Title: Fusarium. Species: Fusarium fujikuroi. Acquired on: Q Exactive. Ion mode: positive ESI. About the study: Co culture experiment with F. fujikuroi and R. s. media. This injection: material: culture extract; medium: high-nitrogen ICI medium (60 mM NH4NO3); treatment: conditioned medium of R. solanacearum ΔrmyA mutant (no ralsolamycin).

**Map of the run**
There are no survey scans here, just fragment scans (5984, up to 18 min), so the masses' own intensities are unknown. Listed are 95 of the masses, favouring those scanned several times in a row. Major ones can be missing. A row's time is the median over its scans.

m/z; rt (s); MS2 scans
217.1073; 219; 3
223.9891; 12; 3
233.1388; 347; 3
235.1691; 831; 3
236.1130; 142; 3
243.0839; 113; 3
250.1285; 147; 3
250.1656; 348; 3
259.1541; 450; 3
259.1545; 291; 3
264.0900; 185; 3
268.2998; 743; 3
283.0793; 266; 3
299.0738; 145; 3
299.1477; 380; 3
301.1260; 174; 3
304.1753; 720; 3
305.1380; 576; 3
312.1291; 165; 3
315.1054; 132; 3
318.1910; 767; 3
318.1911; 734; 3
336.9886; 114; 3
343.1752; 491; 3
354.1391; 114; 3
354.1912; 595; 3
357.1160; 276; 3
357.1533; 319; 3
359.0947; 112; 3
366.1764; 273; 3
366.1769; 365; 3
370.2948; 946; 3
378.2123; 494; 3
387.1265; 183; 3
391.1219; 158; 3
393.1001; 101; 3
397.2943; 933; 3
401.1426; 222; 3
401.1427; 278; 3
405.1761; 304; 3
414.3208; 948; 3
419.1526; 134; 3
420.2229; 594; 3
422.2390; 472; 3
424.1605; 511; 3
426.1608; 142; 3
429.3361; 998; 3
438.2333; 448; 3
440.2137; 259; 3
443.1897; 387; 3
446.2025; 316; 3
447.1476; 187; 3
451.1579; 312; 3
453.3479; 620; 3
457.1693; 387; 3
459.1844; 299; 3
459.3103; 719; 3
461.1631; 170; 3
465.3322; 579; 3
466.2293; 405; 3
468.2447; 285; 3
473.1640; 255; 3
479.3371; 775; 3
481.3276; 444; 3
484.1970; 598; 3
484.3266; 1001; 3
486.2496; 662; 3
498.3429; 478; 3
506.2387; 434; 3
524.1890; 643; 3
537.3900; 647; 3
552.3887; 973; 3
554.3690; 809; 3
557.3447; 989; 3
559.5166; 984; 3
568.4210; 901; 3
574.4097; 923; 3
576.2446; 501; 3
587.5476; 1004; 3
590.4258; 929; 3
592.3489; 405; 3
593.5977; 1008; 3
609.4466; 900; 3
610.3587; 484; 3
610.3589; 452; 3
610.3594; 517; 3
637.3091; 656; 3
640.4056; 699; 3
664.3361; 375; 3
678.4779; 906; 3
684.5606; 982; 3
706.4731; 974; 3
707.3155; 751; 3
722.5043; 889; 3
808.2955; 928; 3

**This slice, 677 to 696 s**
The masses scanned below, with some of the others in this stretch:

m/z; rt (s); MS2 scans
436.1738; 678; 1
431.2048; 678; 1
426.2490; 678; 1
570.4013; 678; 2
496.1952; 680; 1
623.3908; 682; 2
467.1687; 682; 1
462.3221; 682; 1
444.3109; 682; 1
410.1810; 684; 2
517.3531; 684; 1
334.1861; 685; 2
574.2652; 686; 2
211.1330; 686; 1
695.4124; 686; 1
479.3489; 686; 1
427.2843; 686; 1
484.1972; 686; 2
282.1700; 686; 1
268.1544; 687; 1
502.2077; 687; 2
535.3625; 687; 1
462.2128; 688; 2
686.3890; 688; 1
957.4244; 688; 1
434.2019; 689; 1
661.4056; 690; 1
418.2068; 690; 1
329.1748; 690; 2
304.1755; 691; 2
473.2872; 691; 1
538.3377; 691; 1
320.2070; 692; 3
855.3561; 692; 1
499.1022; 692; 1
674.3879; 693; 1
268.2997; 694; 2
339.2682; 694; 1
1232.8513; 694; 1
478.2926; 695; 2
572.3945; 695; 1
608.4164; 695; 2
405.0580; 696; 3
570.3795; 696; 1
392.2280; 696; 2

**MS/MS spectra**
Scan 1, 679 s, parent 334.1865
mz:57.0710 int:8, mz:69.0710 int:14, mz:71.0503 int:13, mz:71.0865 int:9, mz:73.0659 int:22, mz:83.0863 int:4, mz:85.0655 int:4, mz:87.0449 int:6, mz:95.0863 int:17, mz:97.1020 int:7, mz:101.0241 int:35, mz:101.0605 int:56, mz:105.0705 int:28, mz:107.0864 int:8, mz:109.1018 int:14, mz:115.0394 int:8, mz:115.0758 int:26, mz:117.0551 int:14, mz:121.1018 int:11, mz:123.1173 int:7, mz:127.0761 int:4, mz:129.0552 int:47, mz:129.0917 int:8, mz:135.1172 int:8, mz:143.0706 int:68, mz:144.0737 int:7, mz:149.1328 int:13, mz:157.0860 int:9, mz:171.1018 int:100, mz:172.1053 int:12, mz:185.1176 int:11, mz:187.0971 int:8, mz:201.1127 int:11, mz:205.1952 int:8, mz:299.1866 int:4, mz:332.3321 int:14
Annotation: Ion C15H28NO7+, likely [M+NH4]+ of C15H24O7; structure open. This scan alone may not settle the call.
Peak formulas, by exact mass:
m/z 201.1127 C10H17O4+ (loss of C5H11NO3)
m/z 187.0971 C9H15O4+ (loss of C6H13NO3)
m/z 185.1176 C10H17O3+ (loss of C5H11NO4)
m/z 171.1018 C9H15O3+ (loss of C6H13NO4)
m/z 157.0860 C8H13O3+ (loss of C7H15NO4)
m/z 149.1328 C11H17+ (loss of C4H11NO7)
m/z 135.1172 C10H15+ (loss of C5H13NO7)
m/z 129.0917 C7H13O2+
m/z 129.0552 C6H9O3+
m/z 127.0761 C7H11O2+
m/z 123.1173 C9H15+
m/z 121.1018 C9H13+
m/z 117.0551 C5H9O3+
m/z 115.0758 C6H11O2+
m/z 115.0394 C5H7O3+
m/z 109.1018 C8H13+
m/z 107.0864 C8H11+
m/z 105.0705 C8H9+
m/z 101.0605 C5H9O2+
m/z 101.0241 C4H5O3+
m/z 97.1020 C7H13+
m/z 95.0863 C7H11+
m/z 87.0449 C4H7O2+
m/z 85.0655 C5H9O+
m/z 83.0863 C6H11+
m/z 73.0659 C4H9O+
m/z 71.0865 C5H11+
m/z 71.0503 C4H7O+
m/z 69.0710 C5H9+
m/z 57.0710 C4H9+

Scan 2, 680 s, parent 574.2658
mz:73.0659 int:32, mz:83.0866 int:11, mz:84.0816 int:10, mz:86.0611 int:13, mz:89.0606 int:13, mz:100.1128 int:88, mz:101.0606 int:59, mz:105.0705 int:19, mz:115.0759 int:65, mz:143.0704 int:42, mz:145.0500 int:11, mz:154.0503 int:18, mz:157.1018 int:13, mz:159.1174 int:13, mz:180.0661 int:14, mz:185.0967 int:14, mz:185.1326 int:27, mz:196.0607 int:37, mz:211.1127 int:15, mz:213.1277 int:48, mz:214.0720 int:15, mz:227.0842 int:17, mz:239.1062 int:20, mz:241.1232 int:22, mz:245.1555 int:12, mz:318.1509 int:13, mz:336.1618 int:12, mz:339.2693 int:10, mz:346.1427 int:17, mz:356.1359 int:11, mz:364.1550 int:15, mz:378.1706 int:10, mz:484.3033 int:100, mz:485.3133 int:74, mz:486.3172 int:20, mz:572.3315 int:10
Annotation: Fragments with one fitting formula: 159.1174 C12H15+, 157.1018 C12H13+, 105.0705 C8H9+, 101.0606 C5H9O2+, 100.1128 C6H14N+, 89.0606 C4H9O2+, 86.0611 C4H8NO+, 84.0816 C5H10N+, 83.0866 C6H11+, 73.0659 C4H9O+.

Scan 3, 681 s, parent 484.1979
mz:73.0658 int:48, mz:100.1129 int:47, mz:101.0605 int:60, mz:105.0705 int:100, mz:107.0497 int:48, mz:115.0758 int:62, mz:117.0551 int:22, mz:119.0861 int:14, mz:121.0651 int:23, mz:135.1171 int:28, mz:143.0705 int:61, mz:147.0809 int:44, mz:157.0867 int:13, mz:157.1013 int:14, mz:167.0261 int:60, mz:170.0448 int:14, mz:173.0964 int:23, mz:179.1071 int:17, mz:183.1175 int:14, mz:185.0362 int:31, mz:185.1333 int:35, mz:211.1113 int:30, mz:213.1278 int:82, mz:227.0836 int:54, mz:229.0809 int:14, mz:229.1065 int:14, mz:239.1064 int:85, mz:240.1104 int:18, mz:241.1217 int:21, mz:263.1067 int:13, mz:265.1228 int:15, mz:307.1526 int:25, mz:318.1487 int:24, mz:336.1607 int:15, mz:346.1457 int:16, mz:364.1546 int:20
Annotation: Ion C26H30NO8+, likely [M+H]+ of C26H29NO8; structure open. This scan alone may not settle the call.
Peak formulas, by exact mass:
m/z 364.1546 C22H22NO4+ (loss of C4H8O4)
m/z 346.1457 C22H20NO3+ (loss of C4H10O5)
m/z 336.1607 C21H22NO3+ (loss of C5H8O5)
m/z 318.1487 C21H20NO2+ (loss of C5H10O6)
m/z 265.1228 C18H17O2+
m/z 263.1067 C18H15O2+
m/z 241.1217 C16H17O2+
m/z 239.1064 C16H15O2+
m/z 229.1065 C11H17O5+
m/z 213.1278 C15H17O+
m/z 211.1113 C15H15O+
m/z 185.1333 C14H17+
m/z 183.1175 C14H15+
m/z 179.1071 C11H15O2+
m/z 173.0964 C12H13O+
m/z 170.0448 C7H8NO4+
m/z 157.1013 C12H13+
m/z 157.0867 C8H13O3+
m/z 147.0809 C10H11O+
m/z 135.1171 C10H15+
m/z 121.0651 C8H9O+
m/z 119.0861 C9H11+
m/z 117.0551 C5H9O3+
m/z 115.0758 C6H11O2+
m/z 107.0497 C7H7O+
m/z 105.0705 C8H9+
m/z 101.0605 C5H9O2+
m/z 100.1129 C6H14N+
m/z 73.0658 C4H9O+

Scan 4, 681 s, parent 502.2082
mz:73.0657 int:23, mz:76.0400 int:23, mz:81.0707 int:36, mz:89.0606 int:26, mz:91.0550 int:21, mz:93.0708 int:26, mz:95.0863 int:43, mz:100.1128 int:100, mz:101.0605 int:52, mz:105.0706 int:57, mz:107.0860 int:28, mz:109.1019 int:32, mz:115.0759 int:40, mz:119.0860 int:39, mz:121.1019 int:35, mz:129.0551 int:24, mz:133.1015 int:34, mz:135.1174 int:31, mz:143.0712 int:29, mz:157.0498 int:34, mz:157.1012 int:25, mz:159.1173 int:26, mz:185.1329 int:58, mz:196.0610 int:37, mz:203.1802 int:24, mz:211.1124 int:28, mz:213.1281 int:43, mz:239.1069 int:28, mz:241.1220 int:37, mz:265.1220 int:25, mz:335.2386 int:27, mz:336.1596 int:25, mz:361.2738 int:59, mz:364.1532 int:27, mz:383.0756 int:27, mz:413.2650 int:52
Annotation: Ion C26H32NO9+, likely [M+H]+ of C26H31NO9; structure open. This scan alone may not settle the call.
Peak formulas, by exact mass:
m/z 364.1532 C19H24O7+•
m/z 336.1596 C21H22NO3+ (loss of C5H10O6)
m/z 265.1220 C18H17O2+
m/z 241.1220 C16H17O2+
m/z 239.1069 C16H15O2+
m/z 213.1281 C15H17O+
m/z 211.1124 C15H15O+
m/z 203.1802 C15H23+
m/z 196.0610 C9H10NO4+
m/z 185.1329 C14H17+
m/z 159.1173 C12H15+
m/z 157.1012 C12H13+
m/z 157.0498 C7H9O4+
m/z 135.1174 C10H15+
m/z 133.1015 C10H13+
m/z 129.0551 C6H9O3+
m/z 121.1019 C9H13+
m/z 119.0860 C9H11+
m/z 115.0759 C6H11O2+
m/z 109.1019 C8H13+
m/z 107.0860 C8H11+
m/z 105.0706 C8H9+
m/z 101.0605 C5H9O2+
m/z 100.1128 C6H14N+
m/z 95.0863 C7H11+
m/z 93.0708 C7H9+
m/z 91.0550 C7H7+
m/z 89.0606 C4H9O2+
m/z 81.0707 C6H9+
m/z 76.0400 C2H6NO2+
m/z 73.0657 C4H9O+

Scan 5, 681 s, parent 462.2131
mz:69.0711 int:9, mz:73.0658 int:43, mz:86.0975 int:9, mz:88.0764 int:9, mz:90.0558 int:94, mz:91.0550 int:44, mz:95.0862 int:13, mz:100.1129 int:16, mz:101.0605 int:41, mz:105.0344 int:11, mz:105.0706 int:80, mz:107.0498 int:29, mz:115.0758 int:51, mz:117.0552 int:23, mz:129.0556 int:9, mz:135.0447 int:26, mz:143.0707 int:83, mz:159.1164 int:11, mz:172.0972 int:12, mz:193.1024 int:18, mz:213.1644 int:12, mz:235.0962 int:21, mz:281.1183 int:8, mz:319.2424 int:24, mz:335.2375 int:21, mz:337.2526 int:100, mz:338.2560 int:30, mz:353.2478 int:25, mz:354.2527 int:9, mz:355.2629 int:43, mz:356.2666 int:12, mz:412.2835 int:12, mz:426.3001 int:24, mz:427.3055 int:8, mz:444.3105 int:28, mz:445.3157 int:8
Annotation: Tentative formulas, best first: C25H33KN3O3+ 0.62. Top candidate: [M+K]+ of C25H33N3O3. Under C25H33KN3O3+: assigned product ions: 353.2478 C24H33O2+, 335.2375 C24H31O+, 319.2424 C24H31+, 281.1183 C18H17O3+, 213.1644 C16H21+, 193.1024 C15H13+, 172.0972 C8H14NO3+, 135.0447 C8H7O2+, 129.0556 C6H9O3+, 117.0552 C5H9O3+, 115.0758 C6H11O2+, 107.0498 C7H7O+, 105.0706 C8H9+, 105.0344 C7H5O+, 101.0605 C5H9O2+, 100.1129 C6H14N+, 95.0862 C7H11+, 91.0550 C7H7+, 90.0558 C3H8NO2+, 88.0764 C4H10NO+, 86.0975 C5H12N+, 73.0658 C4H9O+, 69.0711 C5H9+.

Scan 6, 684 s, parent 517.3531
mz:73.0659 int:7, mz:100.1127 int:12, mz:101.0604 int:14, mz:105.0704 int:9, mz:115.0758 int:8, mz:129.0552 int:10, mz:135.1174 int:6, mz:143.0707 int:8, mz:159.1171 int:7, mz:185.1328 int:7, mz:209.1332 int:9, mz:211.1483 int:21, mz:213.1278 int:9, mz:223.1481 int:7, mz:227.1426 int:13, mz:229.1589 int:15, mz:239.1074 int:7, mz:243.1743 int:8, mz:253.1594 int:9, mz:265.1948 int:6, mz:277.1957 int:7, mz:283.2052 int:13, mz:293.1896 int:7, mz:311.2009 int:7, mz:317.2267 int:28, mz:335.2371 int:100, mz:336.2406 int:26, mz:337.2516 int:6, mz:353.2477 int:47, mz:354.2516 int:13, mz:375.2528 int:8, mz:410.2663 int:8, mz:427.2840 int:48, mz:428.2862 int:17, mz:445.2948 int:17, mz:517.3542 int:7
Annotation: Ion formula probably C31H49O6+. Another ion of the same compound would help confirm this.
Peak formulas, by exact mass:
m/z 517.3542 C31H49O6+ precursor
m/z 445.2948 C27H41O5+ (loss of C4H8O)
m/z 427.2840 C27H39O4+ (loss of C4H10O2)
m/z 375.2528 C23H35O4+ (loss of C8H14O2)
m/z 353.2477 C24H33O2+ (loss of C7H16O4)
m/z 311.2009 C21H27O2+
m/z 283.2052 C20H27O+
m/z 277.1957 C21H25+
m/z 265.1948 C20H25+
m/z 253.1594 C18H21O+
m/z 243.1743 C17H23O+
m/z 239.1074 C16H15O2+
m/z 229.1589 C16H21O+
m/z 227.1426 C16H19O+
m/z 223.1481 C17H19+
m/z 213.1278 C15H17O+
m/z 211.1483 C16H19+
m/z 209.1332 C16H17+
m/z 185.1328 C14H17+
m/z 159.1171 C12H15+
m/z 135.1174 C10H15+
m/z 129.0552 C6H9O3+
m/z 115.0758 C6H11O2+
m/z 105.0704 C8H9+
m/z 101.0604 C5H9O2+
m/z 73.0659 C4H9O+

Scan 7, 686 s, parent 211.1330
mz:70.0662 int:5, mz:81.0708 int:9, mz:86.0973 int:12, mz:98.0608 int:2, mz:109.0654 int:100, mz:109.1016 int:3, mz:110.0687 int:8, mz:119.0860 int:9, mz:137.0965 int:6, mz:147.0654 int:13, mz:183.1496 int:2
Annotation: Fragments with one fitting formula: 119.0860 C9H11+, 86.0973 C5H12N+, 81.0708 C6H9+.

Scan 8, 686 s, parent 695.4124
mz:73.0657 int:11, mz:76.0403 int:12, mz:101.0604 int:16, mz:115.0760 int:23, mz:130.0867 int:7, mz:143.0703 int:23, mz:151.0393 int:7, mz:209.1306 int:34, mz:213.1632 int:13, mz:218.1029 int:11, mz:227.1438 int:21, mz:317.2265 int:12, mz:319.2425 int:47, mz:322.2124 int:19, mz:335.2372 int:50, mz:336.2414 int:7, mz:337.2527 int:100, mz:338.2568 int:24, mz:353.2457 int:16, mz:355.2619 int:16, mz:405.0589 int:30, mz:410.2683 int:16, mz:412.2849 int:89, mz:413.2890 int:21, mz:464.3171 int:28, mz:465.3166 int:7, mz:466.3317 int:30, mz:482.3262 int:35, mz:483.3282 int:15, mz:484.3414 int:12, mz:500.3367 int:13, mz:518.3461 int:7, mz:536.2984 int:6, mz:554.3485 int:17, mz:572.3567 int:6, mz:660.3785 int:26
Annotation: Ion C36H59N2O11+, likely [M+NH4]+ of C36H55NO11; structure open. This scan alone may not settle the call.
Peak formulas, by exact mass:
m/z 660.3785 C36H54NO10+ (loss of H2O + NH3)
m/z 554.3485 C33H48NO6+
m/z 466.3317 C30H44NO3+
m/z 465.3166 C22H45N2O8+
m/z 464.3171 C27H44O6+•
m/z 412.2849 C26H38NO3+
m/z 355.2619 C19H35N2O4+
m/z 353.2457 C19H33N2O4+
m/z 337.2527 C24H33O+
m/z 335.2372 C24H31O+
m/z 319.2425 C24H31+
m/z 317.2265 C24H29+
m/z 227.1438 C16H19O+
m/z 218.1029 C9H16NO5+
m/z 209.1306 C11H17N2O2+
m/z 151.0393 C8H7O3+
m/z 130.0867 C6H12NO2+
m/z 115.0760 C6H11O2+
m/z 101.0604 C5H9O2+
m/z 76.0403 C2H6NO2+
m/z 73.0657 C4H9O+

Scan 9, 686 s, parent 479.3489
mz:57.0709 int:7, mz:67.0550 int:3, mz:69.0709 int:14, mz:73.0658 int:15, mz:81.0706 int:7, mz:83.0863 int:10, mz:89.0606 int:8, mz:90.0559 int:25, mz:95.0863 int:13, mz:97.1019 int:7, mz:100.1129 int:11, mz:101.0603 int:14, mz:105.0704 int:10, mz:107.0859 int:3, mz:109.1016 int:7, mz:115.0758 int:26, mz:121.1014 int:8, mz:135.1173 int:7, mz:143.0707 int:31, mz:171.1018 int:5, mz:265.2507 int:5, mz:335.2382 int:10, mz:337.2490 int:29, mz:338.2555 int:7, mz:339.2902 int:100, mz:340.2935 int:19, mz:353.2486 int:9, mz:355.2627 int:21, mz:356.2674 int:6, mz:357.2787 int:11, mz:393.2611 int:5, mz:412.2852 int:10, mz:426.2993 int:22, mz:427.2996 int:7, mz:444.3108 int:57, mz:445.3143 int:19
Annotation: Ion formula probably C27H47N2O5+. Another ion of the same compound would help confirm this.
Peak formulas, by exact mass:
m/z 444.3108 C27H42NO4+ (loss of H2O + NH3)
m/z 427.2996 C26H39N2O3+
m/z 426.2993 C27H40NO3+ (loss of 2 H2O + NH3)
m/z 412.2852 C26H38NO3+
m/z 357.2787 C24H37O2+ (loss of C3H10N2O3)
m/z 353.2486 C24H33O2+
m/z 339.2902 C21H39O3+ (loss of C6H8N2O2)
m/z 337.2490 C19H33N2O3+ (loss of C8H14O2)
m/z 335.2382 C24H31O+
m/z 171.1018 C9H15O3+
m/z 135.1173 C10H15+
m/z 121.1014 C9H13+
m/z 115.0758 C6H11O2+
m/z 109.1016 C8H13+
m/z 105.0704 C8H9+
m/z 101.0603 C5H9O2+
m/z 100.1129 C6H14N+
m/z 97.1019 C7H13+
m/z 95.0863 C7H11+
m/z 90.0559 C3H8NO2+
m/z 83.0863 C6H11+
m/z 81.0706 C6H9+
m/z 73.0658 C4H9O+
m/z 69.0709 C5H9+
m/z 57.0709 C4H9+

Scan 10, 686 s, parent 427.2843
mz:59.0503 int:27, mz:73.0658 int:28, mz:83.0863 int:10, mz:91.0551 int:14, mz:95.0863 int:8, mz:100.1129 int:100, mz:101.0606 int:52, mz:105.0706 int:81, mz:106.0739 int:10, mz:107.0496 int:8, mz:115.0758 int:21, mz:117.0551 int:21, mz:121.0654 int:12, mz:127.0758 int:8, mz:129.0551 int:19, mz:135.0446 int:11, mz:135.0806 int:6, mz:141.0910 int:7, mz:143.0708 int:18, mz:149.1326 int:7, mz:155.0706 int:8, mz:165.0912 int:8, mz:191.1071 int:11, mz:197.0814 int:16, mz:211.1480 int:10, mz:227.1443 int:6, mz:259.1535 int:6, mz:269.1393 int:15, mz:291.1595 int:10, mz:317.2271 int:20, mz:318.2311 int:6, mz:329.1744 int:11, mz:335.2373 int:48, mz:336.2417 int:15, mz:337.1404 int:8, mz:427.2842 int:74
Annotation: Ion formula probably C27H39O4+. Another ion of the same compound would help confirm this.
Peak formulas, by exact mass:
m/z 427.2842 C27H39O4+ precursor
m/z 335.2373 C24H31O+ (loss of C3H8O3)
m/z 329.1744 C20H25O4+ (loss of C7H14)
m/z 317.2271 C24H29+
m/z 291.1595 C17H23O4+ (loss of C10H16)
m/z 227.1443 C16H19O+
m/z 211.1480 C16H19+
m/z 197.0814 C10H13O4+
m/z 191.1071 C12H15O2+
m/z 165.0912 C10H13O2+
m/z 155.0706 C8H11O3+
m/z 149.1326 C11H17+
m/z 141.0910 C8H13O2+
m/z 135.0806 C9H11O+
m/z 135.0446 C8H7O2+
m/z 129.0551 C6H9O3+
m/z 127.0758 C7H11O2+
m/z 121.0654 C8H9O+
m/z 117.0551 C5H9O3+
m/z 115.0758 C6H11O2+
m/z 107.0496 C7H7O+
m/z 105.0706 C8H9+
m/z 101.0606 C5H9O2+
m/z 95.0863 C7H11+
m/z 91.0551 C7H7+
m/z 83.0863 C6H11+
m/z 73.0658 C4H9O+
m/z 59.0503 C3H7O+

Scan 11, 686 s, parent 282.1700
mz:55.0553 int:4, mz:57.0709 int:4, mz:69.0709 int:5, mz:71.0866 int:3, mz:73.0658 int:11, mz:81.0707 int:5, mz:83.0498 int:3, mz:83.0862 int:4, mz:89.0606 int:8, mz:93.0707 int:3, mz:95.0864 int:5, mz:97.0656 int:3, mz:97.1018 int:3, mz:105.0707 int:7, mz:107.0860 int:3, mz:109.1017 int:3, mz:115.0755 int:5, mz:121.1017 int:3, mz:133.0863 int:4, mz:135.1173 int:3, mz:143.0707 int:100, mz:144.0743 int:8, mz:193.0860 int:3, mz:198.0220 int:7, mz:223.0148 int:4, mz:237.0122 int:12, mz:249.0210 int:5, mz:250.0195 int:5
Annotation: Ion C15H24NO4+, likely [M+NH4]+ of C15H20O4; structure open.
Peak formulas, by exact mass:
m/z 115.0755 C6H11O2+ (loss of C9H13NO2)
m/z 105.0707 C8H9+ (loss of C7H15NO4)
m/z 95.0864 C7H11+ (loss of C8H13NO4)
m/z 81.0707 C6H9+
m/z 73.0658 C4H9O+
m/z 69.0709 C5H9+

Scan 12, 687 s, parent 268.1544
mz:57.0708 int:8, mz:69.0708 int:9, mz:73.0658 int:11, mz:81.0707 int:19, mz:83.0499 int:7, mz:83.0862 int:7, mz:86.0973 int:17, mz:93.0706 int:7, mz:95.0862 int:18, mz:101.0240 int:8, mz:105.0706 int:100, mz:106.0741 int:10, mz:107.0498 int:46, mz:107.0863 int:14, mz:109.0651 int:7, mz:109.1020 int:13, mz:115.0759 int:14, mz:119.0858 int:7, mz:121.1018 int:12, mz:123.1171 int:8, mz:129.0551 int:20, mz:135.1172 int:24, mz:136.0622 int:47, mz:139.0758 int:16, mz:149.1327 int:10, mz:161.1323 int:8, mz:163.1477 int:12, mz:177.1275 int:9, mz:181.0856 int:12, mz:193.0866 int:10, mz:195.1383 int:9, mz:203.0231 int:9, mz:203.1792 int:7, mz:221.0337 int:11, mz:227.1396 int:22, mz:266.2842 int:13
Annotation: Ion C14H22NO4+, likely [M+H]+ of C14H21NO4; structure open.
Peak formulas, by exact mass:
m/z 195.1383 C12H19O2+ (loss of C2H3NO2)
m/z 193.0866 C11H13O3+ (loss of C3H9NO)
m/z 181.0856 C10H13O3+ (loss of C4H9NO)
m/z 177.1275 C12H17O+ (loss of C2H5NO3)
m/z 163.1477 C12H19+ (loss of C2H3NO4)
m/z 161.1323 C12H17+ (loss of C2H5NO4)
m/z 149.1327 C11H17+ (loss of C3H5NO4)
m/z 139.0758 C8H11O2+ (loss of C6H11NO2)
m/z 135.1172 C10H15+ (loss of C4H7NO4)
m/z 129.0551 C6H9O3+ (loss of C8H13NO)
m/z 123.1171 C9H15+ (loss of C5H7NO4)
m/z 121.1018 C9H13+ (loss of C5H9NO4)
m/z 119.0858 C9H11+ (loss of C5H11NO4)
m/z 115.0759 C6H11O2+ (loss of C8H11NO2)
m/z 109.1020 C8H13+ (loss of C6H9NO4)
m/z 109.0651 C7H9O+ (loss of C7H13NO3)
m/z 107.0863 C8H11+ (loss of C6H11NO4)
m/z 107.0498 C7H7O+ (loss of C7H15NO3)
m/z 105.0706 C8H9+ (loss of C6H13NO4)
m/z 101.0240 C4H5O3+ (loss of C10H17NO)
m/z 95.0862 C7H11+ (loss of C7H11NO4)
m/z 93.0706 C7H9+ (loss of C7H13NO4)
m/z 86.0973 C5H12N+ (loss of C9H10O4)
m/z 83.0862 C6H11+ (loss of C8H11NO4)
m/z 83.0499 C5H7O+ (loss of C9H15NO3)
m/z 81.0707 C6H9+ (loss of C8H13NO4)
m/z 73.0658 C4H9O+ (loss of C10H13NO3)
m/z 69.0708 C5H9+ (loss of C9H13NO4)
m/z 57.0708 C4H9+

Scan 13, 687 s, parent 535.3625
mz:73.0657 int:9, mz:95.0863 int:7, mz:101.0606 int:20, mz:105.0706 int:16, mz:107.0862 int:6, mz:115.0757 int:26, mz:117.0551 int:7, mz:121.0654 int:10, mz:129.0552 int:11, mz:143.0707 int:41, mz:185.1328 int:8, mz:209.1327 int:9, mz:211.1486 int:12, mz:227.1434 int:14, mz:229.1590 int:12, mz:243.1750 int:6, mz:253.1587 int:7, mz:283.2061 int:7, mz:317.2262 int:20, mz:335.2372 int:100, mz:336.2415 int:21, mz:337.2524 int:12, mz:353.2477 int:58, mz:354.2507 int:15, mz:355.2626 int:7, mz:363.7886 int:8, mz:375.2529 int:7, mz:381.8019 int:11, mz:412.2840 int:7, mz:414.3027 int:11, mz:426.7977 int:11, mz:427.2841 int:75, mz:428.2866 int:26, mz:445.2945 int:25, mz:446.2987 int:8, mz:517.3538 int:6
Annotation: Ion formula probably C31H51O7+. Much of the strong signal is not assigned to this ion.

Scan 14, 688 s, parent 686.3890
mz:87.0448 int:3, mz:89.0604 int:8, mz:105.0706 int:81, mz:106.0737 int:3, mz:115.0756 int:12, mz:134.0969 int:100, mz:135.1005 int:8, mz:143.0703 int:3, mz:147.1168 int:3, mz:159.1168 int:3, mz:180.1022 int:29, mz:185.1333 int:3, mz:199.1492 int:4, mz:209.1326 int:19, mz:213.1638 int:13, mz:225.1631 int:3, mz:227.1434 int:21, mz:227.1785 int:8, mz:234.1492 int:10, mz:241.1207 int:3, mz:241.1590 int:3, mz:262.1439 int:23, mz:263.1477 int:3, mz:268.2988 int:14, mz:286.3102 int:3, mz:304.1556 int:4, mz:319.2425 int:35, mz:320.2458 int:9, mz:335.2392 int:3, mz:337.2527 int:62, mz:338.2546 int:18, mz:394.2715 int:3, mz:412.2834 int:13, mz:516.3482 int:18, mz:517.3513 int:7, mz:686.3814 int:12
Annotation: Fragments with one fitting formula: 134.0969 C9H12N+, 105.0706 C8H9+, 89.0604 C4H9O2+. Tentative formulas, best first: C38H56NO10+ 0.16.

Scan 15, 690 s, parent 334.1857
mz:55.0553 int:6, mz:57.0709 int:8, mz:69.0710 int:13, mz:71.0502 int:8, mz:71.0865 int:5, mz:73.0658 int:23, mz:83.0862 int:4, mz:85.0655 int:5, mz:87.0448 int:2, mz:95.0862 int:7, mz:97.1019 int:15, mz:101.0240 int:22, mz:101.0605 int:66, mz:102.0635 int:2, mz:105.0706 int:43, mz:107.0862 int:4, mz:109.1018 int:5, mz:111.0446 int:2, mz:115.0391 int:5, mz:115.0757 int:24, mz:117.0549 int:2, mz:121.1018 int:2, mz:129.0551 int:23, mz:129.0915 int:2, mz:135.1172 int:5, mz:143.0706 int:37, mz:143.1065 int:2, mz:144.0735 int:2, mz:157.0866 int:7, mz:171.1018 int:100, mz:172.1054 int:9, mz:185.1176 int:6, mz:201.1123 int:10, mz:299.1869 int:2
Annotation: Ion C15H28NO7+, likely [M+NH4]+ of C15H24O7; structure open. This scan alone may not settle the call.
Peak formulas, by exact mass:
m/z 201.1123 C10H17O4+ (loss of C5H11NO3)
m/z 185.1176 C10H17O3+ (loss of C5H11NO4)
m/z 171.1018 C9H15O3+ (loss of C6H13NO4)
m/z 157.0866 C8H13O3+ (loss of C7H15NO4)
m/z 135.1172 C10H15+ (loss of C5H13NO7)
m/z 129.0551 C6H9O3+
m/z 115.0757 C6H11O2+
m/z 115.0391 C5H7O3+
m/z 109.1018 C8H13+
m/z 107.0862 C8H11+
m/z 105.0706 C8H9+
m/z 101.0605 C5H9O2+
m/z 101.0240 C4H5O3+
m/z 97.1019 C7H13+
m/z 95.0862 C7H11+
m/z 85.0655 C5H9O+
m/z 73.0658 C4H9O+
m/z 71.0865 C5H11+
m/z 71.0502 C4H7O+
m/z 69.0710 C5H9+
m/z 57.0709 C4H9+
m/z 55.0553 C4H7+

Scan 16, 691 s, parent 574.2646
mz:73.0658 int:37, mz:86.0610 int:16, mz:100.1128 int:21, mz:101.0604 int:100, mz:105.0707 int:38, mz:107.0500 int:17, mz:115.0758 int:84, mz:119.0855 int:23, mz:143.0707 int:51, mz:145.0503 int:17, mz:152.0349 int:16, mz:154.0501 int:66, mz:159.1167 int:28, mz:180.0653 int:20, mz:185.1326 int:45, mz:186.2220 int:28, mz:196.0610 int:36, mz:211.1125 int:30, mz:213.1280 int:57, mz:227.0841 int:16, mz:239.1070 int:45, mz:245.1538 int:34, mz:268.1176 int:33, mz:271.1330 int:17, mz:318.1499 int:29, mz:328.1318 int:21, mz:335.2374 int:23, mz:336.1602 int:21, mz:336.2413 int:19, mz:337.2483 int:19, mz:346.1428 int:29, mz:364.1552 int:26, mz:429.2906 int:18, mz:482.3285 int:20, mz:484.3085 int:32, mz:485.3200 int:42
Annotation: Fragments with one fitting formula: 159.1167 C12H15+, 119.0855 C9H11+, 107.0500 C7H7O+, 105.0707 C8H9+, 101.0604 C5H9O2+, 100.1128 C6H14N+, 86.0610 C4H8NO+, 73.0658 C4H9O+. Tentative formulas, best first: C30H40NO10+ 0.27.

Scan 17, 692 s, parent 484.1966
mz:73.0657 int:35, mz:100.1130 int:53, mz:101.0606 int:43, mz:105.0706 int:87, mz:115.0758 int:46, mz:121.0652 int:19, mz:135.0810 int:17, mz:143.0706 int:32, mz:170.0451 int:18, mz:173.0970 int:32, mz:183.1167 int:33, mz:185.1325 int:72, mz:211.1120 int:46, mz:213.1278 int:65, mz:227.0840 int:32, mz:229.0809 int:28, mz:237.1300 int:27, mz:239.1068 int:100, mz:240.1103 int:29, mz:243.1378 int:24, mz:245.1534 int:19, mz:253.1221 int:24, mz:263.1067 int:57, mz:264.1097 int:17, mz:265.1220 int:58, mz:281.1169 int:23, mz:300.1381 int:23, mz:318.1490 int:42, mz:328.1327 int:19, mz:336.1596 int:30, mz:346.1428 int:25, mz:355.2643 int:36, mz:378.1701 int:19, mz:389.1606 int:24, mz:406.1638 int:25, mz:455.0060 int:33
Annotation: Ion C26H30NO8+, likely [M+H]+ of C26H29NO8; structure open.
Peak formulas, by exact mass:
m/z 406.1638 C21H26O8+•
m/z 389.1606 C21H25O7+ (loss of C5H5NO)
m/z 378.1701 C23H24NO4+ (loss of C3H6O4)
m/z 346.1428 C19H22O6+•
m/z 336.1596 C21H22NO3+ (loss of C5H8O5)
m/z 328.1327 C19H20O5+•
m/z 318.1490 C21H20NO2+ (loss of C5H10O6)
m/z 300.1381 C21H18NO+ (loss of C5H12O7)
m/z 281.1169 C18H17O3+
m/z 265.1220 C18H17O2+
m/z 263.1067 C18H15O2+
m/z 253.1221 C17H17O2+
m/z 245.1534 C16H21O2+
m/z 243.1378 C16H19O2+
m/z 239.1068 C16H15O2+
m/z 213.1278 C15H17O+
m/z 211.1120 C15H15O+
m/z 185.1325 C14H17+
m/z 183.1167 C14H15+
m/z 173.0970 C12H13O+
m/z 170.0451 C7H8NO4+
m/z 135.0810 C9H11O+
m/z 121.0652 C8H9O+
m/z 115.0758 C6H11O2+
m/z 105.0706 C8H9+
m/z 101.0606 C5H9O2+
m/z 100.1130 C6H14N+
m/z 73.0657 C4H9O+

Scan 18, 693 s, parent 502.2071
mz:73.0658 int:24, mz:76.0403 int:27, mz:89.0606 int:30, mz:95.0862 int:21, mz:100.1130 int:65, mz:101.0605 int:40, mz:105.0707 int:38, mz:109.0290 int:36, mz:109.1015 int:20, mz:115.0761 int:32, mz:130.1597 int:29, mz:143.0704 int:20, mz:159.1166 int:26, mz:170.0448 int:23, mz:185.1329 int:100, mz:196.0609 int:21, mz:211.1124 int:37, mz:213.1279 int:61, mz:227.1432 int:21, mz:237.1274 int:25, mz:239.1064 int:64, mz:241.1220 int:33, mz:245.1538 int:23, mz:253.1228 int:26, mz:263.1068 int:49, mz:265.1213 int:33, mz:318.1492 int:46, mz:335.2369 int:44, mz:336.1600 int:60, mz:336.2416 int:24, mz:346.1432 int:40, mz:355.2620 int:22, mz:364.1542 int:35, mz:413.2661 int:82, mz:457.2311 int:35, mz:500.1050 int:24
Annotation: Ion C26H32NO9+, likely [M+H]+ of C26H31NO9; structure open. This scan alone may not settle the call.
Peak formulas, by exact mass:
m/z 364.1542 C22H22NO4+ (loss of C4H10O5)
m/z 346.1432 C19H22O6+•
m/z 336.1600 C21H22NO3+ (loss of C5H10O6)
m/z 318.1492 C21H20NO2+ (loss of C5H12O7)
m/z 263.1068 C18H15O2+
m/z 253.1228 C17H17O2+
m/z 245.1538 C16H21O2+
m/z 241.1220 C16H17O2+
m/z 239.1064 C16H15O2+
m/z 237.1274 C17H17O+
m/z 227.1432 C16H19O+
m/z 213.1279 C15H17O+
m/z 211.1124 C15H15O+
m/z 196.0609 C9H10NO4+
m/z 185.1329 C14H17+
m/z 170.0448 C7H8NO4+
m/z 159.1166 C12H15+
m/z 130.1597 C8H20N+
m/z 115.0761 C6H11O2+
m/z 109.1015 C8H13+
m/z 109.0290 C6H5O2+
m/z 105.0707 C8H9+
m/z 101.0605 C5H9O2+
m/z 100.1130 C6H14N+
m/z 95.0862 C7H11+
m/z 89.0606 C4H9O2+
m/z 76.0403 C2H6NO2+
m/z 73.0658 C4H9O+

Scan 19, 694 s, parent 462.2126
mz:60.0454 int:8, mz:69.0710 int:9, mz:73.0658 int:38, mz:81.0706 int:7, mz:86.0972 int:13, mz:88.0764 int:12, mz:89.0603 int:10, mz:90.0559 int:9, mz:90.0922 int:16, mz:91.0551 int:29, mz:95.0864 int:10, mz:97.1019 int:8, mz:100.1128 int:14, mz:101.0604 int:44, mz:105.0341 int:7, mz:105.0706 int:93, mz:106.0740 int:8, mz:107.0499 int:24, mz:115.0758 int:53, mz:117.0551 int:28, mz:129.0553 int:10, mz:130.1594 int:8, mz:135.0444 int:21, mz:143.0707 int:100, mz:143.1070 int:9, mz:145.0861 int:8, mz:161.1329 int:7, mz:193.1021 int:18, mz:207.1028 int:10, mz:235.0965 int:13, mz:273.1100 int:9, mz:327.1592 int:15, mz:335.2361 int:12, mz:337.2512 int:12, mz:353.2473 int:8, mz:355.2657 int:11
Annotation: Tentative formulas, best first: C24H32NO8+ 0.62. Under C24H32NO8+: assigned product ions: 327.1592 C20H23O4+, 235.0965 C13H15O4+, 207.1028 C12H15O3+, 193.1021 C15H13+, 161.1329 C12H17+, 145.0861 C7H13O3+, 143.1070 C8H15O2+, 135.0444 C8H7O2+, 129.0553 C6H9O3+, 117.0551 C5H9O3+, 115.0758 C6H11O2+, 107.0499 C7H7O+, 105.0706 C8H9+, 105.0341 C7H5O+, 101.0604 C5H9O2+, 97.1019 C7H13+, 95.0864 C7H11+, 91.0551 C7H7+, 89.0603 C4H9O2+, 81.0706 C6H9+, 73.0658 C4H9O+, 69.0710 C5H9+.

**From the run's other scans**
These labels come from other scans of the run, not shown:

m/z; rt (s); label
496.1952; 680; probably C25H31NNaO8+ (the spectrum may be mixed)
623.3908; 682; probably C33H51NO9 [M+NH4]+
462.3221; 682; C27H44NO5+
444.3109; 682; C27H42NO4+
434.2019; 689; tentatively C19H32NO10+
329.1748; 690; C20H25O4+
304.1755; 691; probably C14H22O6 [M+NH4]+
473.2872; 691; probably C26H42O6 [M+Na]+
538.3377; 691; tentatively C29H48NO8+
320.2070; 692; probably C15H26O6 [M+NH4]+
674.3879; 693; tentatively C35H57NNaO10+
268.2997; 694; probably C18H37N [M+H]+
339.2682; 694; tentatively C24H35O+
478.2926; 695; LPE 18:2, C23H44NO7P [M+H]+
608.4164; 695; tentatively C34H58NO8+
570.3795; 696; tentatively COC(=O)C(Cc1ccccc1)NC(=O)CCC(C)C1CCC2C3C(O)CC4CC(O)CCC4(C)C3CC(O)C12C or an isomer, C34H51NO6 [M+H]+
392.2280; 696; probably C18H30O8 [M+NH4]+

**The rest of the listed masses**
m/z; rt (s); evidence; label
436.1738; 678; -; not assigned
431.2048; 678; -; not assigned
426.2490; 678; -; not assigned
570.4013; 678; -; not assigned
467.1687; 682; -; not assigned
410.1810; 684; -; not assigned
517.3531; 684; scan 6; tentatively C31H49O6+
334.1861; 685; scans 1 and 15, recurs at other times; probably C15H24O7 [M+NH4]+ (perhaps background, or a peak's tail)
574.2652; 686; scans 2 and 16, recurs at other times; not assigned (perhaps background, or a peak's tail)
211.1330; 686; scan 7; not assigned
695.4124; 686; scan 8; probably C36H55NO11 [M+NH4]+
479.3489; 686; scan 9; tentatively C27H47N2O5+
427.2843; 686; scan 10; tentatively C27H39O4+
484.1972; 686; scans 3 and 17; probably C26H29NO8 [M+H]+
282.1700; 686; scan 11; probably C15H20O4 [M+NH4]+
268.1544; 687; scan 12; probably C14H21NO4 [M+H]+
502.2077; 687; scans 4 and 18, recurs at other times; probably C26H31NO9 [M+H]+ (perhaps background, or a peak's tail)
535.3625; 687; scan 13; tentatively C31H51O7+ (the spectrum may be mixed)
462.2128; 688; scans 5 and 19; not assigned
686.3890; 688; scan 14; not assigned
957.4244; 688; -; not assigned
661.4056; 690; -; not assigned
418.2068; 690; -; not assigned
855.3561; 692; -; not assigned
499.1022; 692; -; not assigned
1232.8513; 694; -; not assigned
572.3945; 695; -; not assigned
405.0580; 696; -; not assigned